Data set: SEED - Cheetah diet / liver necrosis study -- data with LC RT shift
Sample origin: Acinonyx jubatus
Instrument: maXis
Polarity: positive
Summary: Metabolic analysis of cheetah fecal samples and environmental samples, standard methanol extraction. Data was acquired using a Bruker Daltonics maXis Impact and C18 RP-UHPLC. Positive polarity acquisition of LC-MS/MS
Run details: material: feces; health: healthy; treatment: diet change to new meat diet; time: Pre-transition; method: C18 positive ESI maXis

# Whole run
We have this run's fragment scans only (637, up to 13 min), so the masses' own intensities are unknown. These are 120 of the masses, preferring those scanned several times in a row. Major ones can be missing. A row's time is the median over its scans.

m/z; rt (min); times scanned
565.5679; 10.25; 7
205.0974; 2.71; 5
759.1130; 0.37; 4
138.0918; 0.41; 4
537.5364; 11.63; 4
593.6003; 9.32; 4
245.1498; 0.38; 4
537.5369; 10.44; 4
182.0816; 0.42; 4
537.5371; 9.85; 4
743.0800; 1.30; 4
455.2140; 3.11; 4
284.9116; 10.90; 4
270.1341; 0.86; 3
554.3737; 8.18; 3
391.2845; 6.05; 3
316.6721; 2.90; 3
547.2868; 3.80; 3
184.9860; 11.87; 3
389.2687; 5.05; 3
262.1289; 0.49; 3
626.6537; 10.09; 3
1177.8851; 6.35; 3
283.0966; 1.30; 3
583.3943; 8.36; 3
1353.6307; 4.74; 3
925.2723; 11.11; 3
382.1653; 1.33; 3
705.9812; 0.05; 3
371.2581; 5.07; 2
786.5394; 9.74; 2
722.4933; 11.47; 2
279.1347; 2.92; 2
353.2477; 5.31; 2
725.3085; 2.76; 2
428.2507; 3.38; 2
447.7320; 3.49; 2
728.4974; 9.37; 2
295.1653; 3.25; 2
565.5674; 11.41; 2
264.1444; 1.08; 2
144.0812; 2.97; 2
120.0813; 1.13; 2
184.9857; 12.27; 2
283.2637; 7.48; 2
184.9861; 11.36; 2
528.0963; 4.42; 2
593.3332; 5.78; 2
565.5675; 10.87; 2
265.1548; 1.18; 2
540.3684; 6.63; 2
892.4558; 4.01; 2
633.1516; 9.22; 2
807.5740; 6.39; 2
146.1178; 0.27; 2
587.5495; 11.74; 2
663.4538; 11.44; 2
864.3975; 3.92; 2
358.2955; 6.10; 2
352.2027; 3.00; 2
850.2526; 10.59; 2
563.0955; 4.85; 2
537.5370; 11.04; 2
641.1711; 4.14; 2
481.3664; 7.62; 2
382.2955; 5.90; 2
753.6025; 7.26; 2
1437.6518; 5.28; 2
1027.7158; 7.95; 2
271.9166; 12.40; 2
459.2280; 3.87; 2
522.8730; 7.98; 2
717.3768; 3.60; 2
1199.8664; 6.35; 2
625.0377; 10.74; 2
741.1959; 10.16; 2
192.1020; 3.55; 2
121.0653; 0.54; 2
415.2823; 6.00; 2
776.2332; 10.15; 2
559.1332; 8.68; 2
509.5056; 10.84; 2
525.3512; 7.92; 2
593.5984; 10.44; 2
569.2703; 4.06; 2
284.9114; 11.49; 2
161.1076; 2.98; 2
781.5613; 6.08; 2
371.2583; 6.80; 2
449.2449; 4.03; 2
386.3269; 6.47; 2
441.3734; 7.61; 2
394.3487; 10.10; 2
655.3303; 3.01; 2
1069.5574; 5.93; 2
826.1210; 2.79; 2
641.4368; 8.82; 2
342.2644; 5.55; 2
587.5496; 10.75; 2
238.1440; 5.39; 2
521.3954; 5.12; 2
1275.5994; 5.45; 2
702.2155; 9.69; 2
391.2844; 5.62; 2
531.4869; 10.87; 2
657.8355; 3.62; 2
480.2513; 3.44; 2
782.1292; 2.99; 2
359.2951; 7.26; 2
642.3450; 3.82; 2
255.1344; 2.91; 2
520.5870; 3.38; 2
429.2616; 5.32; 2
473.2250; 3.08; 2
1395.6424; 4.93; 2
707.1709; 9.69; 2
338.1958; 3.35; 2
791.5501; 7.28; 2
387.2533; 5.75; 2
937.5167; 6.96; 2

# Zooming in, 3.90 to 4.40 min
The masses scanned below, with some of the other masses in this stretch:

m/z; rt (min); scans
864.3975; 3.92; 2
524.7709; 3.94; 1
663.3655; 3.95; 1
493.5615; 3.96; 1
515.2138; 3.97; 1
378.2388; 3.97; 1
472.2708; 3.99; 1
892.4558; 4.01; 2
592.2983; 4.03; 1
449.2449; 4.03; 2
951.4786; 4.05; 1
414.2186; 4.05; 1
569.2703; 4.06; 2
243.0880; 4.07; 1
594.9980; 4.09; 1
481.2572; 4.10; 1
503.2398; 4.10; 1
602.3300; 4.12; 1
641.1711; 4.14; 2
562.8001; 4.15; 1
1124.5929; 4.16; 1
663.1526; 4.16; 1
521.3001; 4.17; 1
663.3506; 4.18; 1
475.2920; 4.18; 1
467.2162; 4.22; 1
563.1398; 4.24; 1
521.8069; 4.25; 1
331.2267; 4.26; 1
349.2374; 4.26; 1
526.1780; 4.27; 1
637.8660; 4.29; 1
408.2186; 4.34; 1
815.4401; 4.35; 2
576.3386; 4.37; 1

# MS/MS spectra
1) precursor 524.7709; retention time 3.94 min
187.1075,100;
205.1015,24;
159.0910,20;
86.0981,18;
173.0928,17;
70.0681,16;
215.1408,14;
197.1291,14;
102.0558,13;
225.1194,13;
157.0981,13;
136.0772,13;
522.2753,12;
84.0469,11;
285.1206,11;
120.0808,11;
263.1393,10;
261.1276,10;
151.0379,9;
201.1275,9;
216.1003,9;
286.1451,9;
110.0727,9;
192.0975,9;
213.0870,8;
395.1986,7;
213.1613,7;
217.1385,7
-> Small ions: 173.0928 C7H13N2O3+, 157.0981 C7H13N2O2+, 120.0808 C8H10N+, 102.0558 C4H8NO2+.

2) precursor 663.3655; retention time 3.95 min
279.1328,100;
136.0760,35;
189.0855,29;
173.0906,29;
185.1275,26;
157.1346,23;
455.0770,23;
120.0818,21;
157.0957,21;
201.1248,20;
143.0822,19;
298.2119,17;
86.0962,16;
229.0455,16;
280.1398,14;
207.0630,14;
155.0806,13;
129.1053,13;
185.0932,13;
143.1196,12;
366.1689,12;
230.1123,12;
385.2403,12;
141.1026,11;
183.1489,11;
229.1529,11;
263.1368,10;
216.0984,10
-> Small ions: 157.1346 C8H17N2O+, 143.0822 C6H11N2O2+, 141.1026 C7H13N2O+, 136.0760 C8H10NO+, 120.0818 C8H10N+, 86.0962 C5H12N+. Commonly read as 136.0760 (tyrosine immonium), 120.0818 (phenylalanine immonium), 86.0962 (leucine or isoleucine immonium), though other structures fit.

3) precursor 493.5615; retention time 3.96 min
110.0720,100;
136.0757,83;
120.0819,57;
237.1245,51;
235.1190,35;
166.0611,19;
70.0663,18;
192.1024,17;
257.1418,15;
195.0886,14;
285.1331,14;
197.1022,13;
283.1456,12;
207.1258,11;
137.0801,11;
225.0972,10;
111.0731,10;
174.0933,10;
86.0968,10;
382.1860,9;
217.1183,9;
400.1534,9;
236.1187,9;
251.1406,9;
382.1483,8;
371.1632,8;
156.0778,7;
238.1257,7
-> Small ions: 120.0819 C8H10N+, 86.0968 C5H12N+. Commonly read as 120.0819 (phenylalanine immonium), though other structures fit.

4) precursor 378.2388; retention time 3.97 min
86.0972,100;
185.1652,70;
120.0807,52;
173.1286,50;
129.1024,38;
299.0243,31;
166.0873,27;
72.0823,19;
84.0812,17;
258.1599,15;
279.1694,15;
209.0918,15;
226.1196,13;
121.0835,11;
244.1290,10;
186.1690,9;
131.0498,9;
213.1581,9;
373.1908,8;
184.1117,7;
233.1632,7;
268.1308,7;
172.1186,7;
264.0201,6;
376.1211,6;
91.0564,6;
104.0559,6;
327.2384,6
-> [M+H]+ of C20H31N3O4; a weak lead is Val-Leu-Phe, CC(C)CC(NC(=O)C(N)C(C)C)C(=O)NC(Cc1ccccc1)C(=O)O or something close to it. Estimated probability 0.51.
Peak formulas, by exact mass: m/z 84.0812 C5H10N+; m/z 86.0972 C5H12N+; m/z 120.0807 C8H10N+; m/z 129.1024 C6H13N2O+; m/z 131.0498 C9H7O+; m/z 166.0873 C9H12NO2+; m/z 173.1286 C8H17N2O2+; m/z 184.1117 C13H14N+ (loss of C7H18N2O4); m/z 185.1652 C10H21N2O+ (loss of C10H11NO3); m/z 209.0918 C10H13N2O3+ (loss of C10H19NO); m/z 226.1196 C10H16N3O3+ (loss of C10H16O); m/z 244.1290 C10H18N3O4+ (loss of C10H14); m/z 258.1599 C15H20N3O+ (loss of C5H12O3); m/z 268.1308 C12H18N3O4+ (loss of C8H14)

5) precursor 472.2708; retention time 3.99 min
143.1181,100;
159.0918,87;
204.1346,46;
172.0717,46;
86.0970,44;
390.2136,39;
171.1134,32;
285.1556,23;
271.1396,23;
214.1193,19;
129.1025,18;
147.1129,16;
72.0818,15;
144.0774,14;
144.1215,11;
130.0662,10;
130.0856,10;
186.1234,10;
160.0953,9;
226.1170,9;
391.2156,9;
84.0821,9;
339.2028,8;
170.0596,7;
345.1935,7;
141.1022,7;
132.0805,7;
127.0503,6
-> Small ions: 172.0717 C6H10N3O3+, 171.1134 C8H15N2O2+, 159.0918 C10H11N2+, 147.1129 C6H15N2O2+, 144.0774 C5H10N3O2+, 132.0805 C9H10N+, 130.0662 C9H8N+, 127.0503 C5H7N2O2+, 86.0970 C5H12N+, 72.0818 C4H10N+. Commonly read as 159.0918 (tryptophan immonium), 86.0970 (leucine or isoleucine immonium), though other structures fit.

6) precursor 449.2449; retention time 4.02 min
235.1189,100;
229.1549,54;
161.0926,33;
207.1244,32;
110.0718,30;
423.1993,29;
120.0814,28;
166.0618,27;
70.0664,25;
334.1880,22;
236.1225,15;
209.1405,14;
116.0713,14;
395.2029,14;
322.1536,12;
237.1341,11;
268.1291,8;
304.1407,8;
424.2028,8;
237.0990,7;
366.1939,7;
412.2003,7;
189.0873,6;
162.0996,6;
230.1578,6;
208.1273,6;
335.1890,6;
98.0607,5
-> Reads as magnesium adduct ion (MgC17H37N4O8+). Estimated probability 0.81.

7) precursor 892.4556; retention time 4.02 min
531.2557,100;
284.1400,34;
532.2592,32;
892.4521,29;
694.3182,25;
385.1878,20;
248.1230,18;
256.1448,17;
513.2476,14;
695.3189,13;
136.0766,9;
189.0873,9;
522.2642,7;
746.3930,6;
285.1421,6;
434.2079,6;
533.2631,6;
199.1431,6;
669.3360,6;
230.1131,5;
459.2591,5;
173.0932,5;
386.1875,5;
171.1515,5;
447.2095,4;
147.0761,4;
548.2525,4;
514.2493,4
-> [M+H]+ of C44H61N9O11; probably CC(C)C(N)C(=O)NC(C(=O)NC(Cc1ccc(O)cc1)C(=O)N1CCCC1C(=O)NC(Cc1c[nH]c2ccccc12)C(=O)NC(C(=O)NC(CCC(N)=O)C(=O)O)C(C)O)C(C)C or a near isomer. Estimated probability 0.76. Likely class: Polypeptides.
Peak formulas, by exact mass: m/z 136.0766 C8H10NO+; m/z 147.0761 C5H11N2O3+; m/z 173.0932 C7H13N2O3+; m/z 189.0873 C7H13N2O4+; m/z 256.1448 C15H18N3O+; m/z 284.1400 C16H18N3O2+; m/z 386.1875 C24H24N3O2+; m/z 694.3182 C29H44N9O11+ (loss of C15H18); m/z 892.4521 C44H62N9O11+ precursor

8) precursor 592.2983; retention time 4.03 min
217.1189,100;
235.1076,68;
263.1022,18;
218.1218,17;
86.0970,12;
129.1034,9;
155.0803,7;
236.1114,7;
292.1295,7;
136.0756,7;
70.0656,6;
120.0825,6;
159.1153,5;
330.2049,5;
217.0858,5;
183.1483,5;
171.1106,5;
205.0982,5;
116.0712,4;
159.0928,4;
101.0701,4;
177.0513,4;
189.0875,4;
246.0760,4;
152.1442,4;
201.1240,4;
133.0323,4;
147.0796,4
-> Ion C28H42N5O9+, likely [M+H]+ of C28H41N5O9; structure open. Estimated probability 0.80.
Peak formulas, by exact mass: m/z 70.0656 C4H8N+; m/z 86.0970 C5H12N+; m/z 116.0712 C5H10NO2+; m/z 129.1034 C6H13N2O+; m/z 136.0756 C8H10NO+; m/z 205.0982 C11H13N2O2+; m/z 217.0858 C13H13O3+; m/z 217.1189 C9H17N2O4+; m/z 235.1076 C12H15N2O3+; m/z 263.1022 C11H13N5O3+•; m/z 292.1295 C14H18N3O4+
Candidates for C28H41N5O9 [M+H]+, with the chance of each: CC(C)CC(NC(=O)C(Cc1ccccc1)NC(=O)C(N)CC(=O)O)C(=O)N1CCCC1C(=O)NC(C(=O)O)C(C)O (in silico) (0.07); CCC(C)C(NC(=O)C(Cc1ccccc1)NC(=O)C(N)CC(=O)O)C(=O)N1CCCC1C(=O)NC(C(=O)O)C(C)O (in silico) (0.06); something else (0.87)

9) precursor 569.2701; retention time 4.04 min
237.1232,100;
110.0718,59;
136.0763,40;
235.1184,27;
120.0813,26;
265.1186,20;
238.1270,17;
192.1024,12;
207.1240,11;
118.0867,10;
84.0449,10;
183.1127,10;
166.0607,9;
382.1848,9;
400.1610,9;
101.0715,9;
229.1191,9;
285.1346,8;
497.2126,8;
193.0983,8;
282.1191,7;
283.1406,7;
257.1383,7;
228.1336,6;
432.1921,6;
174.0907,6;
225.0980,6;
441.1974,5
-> Small ions: 136.0763 C8H10NO+, 120.0813 C8H10N+, 118.0867 C5H12NO2+, 110.0718 C5H8N3+, 101.0715 C4H9N2O+, 84.0449 C4H6NO+. Commonly read as 136.0763 (tyrosine immonium), 120.0813 (phenylalanine immonium), 110.0718 (histidine immonium), though other structures fit.

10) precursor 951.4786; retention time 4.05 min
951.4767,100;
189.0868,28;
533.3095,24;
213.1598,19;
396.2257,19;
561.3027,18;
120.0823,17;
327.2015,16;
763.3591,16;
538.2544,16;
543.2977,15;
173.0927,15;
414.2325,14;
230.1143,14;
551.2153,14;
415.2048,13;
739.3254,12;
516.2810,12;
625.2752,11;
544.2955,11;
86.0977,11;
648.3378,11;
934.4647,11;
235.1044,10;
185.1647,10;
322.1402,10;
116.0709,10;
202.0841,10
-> Small ions: 173.0927 C7H13N2O3+, 116.0709 C5H10NO2+.

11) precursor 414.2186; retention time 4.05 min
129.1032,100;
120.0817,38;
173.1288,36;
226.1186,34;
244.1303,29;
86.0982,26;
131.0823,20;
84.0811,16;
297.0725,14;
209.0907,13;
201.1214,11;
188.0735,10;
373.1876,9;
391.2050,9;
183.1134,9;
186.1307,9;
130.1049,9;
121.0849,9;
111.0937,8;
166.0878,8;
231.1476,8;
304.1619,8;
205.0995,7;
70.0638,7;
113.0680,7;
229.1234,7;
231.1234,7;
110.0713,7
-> Small ions: 131.0823 C5H11N2O2+, 129.1032 C6H13N2O+, 120.0817 C8H10N+, 110.0713 C5H8N3+, 84.0811 C5H10N+. Commonly read as 120.0817 (phenylalanine immonium), 84.0811 (lysine or pipecolate immonium), though other structures fit.

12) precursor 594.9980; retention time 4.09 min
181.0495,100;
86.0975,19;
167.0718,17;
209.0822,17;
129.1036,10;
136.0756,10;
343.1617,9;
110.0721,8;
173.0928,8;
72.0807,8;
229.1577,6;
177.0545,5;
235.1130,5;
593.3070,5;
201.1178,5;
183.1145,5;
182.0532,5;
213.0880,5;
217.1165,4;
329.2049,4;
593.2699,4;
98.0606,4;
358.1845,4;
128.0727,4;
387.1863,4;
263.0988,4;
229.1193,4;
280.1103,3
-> Small ions: 173.0928 C7H13N2O3+, 86.0975 C5H12N+, 72.0807 C4H10N+. Commonly read as 86.0975 (leucine or isoleucine immonium), though other structures fit.

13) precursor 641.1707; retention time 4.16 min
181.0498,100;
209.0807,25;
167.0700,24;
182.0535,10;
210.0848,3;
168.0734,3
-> Tentative composition C28H33O17+. Another ion of the same compound would help confirm this. Estimated probability 0.73.
Peak formulas, by exact mass: m/z 167.0700 C9H11O3+; m/z 181.0498 C9H9O4+; m/z 209.0807 C11H13O4+

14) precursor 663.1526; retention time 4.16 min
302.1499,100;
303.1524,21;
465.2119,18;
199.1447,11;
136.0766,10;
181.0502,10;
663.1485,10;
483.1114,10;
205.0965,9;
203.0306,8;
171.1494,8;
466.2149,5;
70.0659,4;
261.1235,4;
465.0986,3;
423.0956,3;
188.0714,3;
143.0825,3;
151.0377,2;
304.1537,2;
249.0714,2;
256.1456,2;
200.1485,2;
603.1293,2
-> Ion C28H32NaO17+, likely [M+Na]+ of C28H32O17; structure open. This scan alone may not settle the call. Estimated probability 0.90.
Peak formulas, by exact mass: m/z 181.0502 C9H9O4+; m/z 302.1499 C16H23NaO4+•; m/z 483.1114 C19H24NaO13+ (loss of C9H8O4); m/z 663.1485 C28H32NaO17+ precursor

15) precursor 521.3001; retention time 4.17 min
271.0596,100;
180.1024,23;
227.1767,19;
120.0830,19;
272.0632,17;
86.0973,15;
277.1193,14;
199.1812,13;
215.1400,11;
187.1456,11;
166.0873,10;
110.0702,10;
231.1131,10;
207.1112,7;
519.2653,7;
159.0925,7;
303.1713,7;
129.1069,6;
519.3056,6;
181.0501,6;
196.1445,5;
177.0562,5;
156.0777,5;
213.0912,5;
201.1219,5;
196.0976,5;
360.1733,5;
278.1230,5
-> Small ions: 166.0873 C9H12NO2+, 159.0925 C10H11N2+, 86.0973 C5H12N+.

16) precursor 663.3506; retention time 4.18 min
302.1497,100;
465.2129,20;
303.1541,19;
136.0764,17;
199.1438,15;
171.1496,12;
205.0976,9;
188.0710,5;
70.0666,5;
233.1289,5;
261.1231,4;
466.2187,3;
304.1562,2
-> [M+H]+ of C35H46N6O7; probably Tynorphin, CC(C)C(N)C(=O)NC(C(=O)NC(Cc1ccc(O)cc1)C(=O)N1CCCC1C(=O)NC(Cc1c[nH]c2ccccc12)C(=O)O)C(C)C or a near isomer. Estimated probability 0.76. Likely class: Polypeptides.
Peak formulas, by exact mass: m/z 136.0764 C8H10NO+; m/z 171.1496 C9H19N2O+; m/z 188.0710 C11H10NO2+; m/z 205.0976 C11H13N2O2+; m/z 233.1289 C13H17N2O2+

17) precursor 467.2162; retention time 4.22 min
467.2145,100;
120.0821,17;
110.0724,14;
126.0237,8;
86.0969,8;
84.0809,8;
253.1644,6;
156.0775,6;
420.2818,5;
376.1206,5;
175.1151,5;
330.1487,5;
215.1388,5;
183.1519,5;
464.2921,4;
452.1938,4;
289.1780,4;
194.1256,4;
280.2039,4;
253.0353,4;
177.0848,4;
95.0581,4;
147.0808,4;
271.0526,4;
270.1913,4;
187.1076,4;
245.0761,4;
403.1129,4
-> Small ions: 86.0969 C5H12N+, 84.0809 C5H10N+. Commonly read as 86.0969 (leucine or isoleucine immonium), 84.0809 (lysine or pipecolate immonium), though other structures fit.

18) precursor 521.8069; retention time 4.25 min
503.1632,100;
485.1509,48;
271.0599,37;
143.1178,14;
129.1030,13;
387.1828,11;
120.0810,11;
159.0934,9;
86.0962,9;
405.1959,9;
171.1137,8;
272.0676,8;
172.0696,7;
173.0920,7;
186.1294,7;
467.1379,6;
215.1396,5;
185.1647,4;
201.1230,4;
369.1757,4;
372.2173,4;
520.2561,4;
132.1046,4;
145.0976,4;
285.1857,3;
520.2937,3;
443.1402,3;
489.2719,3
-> Small ions: 173.0920 C7H13N2O3+, 171.1137 C8H15N2O2+, 129.1030 C6H13N2O+, 120.0810 C8H10N+, 86.0962 C5H12N+.

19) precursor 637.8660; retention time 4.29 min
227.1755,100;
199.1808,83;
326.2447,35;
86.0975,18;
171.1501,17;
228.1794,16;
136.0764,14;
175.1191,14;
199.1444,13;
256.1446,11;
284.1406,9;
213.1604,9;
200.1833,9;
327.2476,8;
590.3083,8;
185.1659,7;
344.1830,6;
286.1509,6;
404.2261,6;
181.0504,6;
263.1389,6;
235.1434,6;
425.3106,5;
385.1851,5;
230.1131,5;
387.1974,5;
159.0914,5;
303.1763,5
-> Small ions: 171.1501 C9H19N2O+, 136.0764 C8H10NO+, 86.0975 C5H12N+. Commonly read as 86.0975 (leucine or isoleucine immonium), though other structures fit.

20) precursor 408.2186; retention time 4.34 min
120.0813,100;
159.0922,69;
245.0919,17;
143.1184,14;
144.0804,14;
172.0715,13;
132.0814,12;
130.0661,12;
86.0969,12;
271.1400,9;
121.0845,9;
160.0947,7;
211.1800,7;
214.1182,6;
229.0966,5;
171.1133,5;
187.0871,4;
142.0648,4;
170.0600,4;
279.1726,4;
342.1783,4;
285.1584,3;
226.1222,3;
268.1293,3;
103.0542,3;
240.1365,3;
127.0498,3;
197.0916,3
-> Small ions: 172.0715 C6H10N3O3+, 171.1133 C8H15N2O2+, 159.0922 C10H11N2+, 143.1184 C7H15N2O+, 132.0814 C9H10N+, 130.0661 C9H8N+, 120.0813 C8H10N+, 86.0969 C5H12N+. Commonly read as 159.0922 (tryptophan immonium), 120.0813 (phenylalanine immonium), though other structures fit.

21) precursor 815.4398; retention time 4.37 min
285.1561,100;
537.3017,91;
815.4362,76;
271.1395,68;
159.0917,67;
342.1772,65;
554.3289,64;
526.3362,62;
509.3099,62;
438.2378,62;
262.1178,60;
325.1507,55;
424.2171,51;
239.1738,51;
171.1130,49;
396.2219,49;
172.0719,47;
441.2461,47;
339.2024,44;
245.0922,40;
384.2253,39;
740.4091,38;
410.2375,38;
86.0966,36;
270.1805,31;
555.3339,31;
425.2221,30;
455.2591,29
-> Precursor loses C2H5NO2 to 740.4091. Small ions: 172.0719 C6H10N3O3+, 159.0917 C10H11N2+, 86.0966 C5H12N+. Commonly read as 159.0917 (tryptophan immonium), 86.0966 (leucine or isoleucine immonium), though other structures fit.

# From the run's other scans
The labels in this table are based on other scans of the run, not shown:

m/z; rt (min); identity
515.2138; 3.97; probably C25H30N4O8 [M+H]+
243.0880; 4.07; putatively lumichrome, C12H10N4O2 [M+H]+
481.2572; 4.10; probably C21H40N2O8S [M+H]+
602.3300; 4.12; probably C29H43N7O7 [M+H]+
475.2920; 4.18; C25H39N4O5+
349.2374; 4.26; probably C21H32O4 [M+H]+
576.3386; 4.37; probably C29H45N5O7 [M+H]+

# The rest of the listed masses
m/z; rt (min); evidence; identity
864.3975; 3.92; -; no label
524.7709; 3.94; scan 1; no label
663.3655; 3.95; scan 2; no label
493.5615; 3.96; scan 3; no label
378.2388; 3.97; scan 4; tentatively Val-Leu-Phe or an isomer, C20H31N3O4 [M+H]+
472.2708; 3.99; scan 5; no label
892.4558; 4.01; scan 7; likely CC(C)C(N)C(=O)NC(C(=O)NC(Cc1ccc(O)cc1)C(=O)N1CCCC1C(=O)NC(Cc1c[nH]c2ccccc12)C(=O)NC(C(=O)NC(CCC(N)=O)C(=O)O)C(C)O)C(C)C or an isomer, C44H61N9O11 [M+H]+
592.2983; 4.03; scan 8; probably C28H41N5O9 [M+H]+
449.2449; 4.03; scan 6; probably a magnesium adduct ion
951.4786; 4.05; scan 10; no label
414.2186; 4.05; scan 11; no label
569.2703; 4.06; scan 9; no label
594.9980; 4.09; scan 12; no label
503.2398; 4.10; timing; probably [M+Na]+ of the molecule that gives 481.2572 (C21H40N2O8S)
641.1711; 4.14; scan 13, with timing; probably [M+H]+ of the molecule that gives 663.1526 (C28H32O17)
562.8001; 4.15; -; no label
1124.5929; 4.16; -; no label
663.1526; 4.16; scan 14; probably C28H32O17 [M+Na]+
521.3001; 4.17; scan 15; no label
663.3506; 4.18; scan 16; likely Tynorphin or an isomer, C35H46N6O7 [M+H]+
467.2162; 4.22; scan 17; no label
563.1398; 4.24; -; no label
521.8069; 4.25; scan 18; no label
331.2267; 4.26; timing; probably [M+H-H2O]+ of the molecule that gives 349.2374 (C21H32O4)
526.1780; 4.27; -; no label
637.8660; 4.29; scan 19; no label
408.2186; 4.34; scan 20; no label
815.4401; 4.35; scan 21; no label

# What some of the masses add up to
- At 4.10 min, 2 masses probably come from one molecule, C21H40N2O8S: 481.2572 [M+H]+ and 503.2398 [M+Na]+.
- At 4.16 min, 2 masses probably come from one molecule, C28H32O17: 663.1526 [M+Na]+ and 641.1711 [M+H]+.
- At 4.26 min, 2 masses probably come from one molecule, C21H32O4: 349.2374 [M+H]+ and 331.2267 [M+H-H2O]+.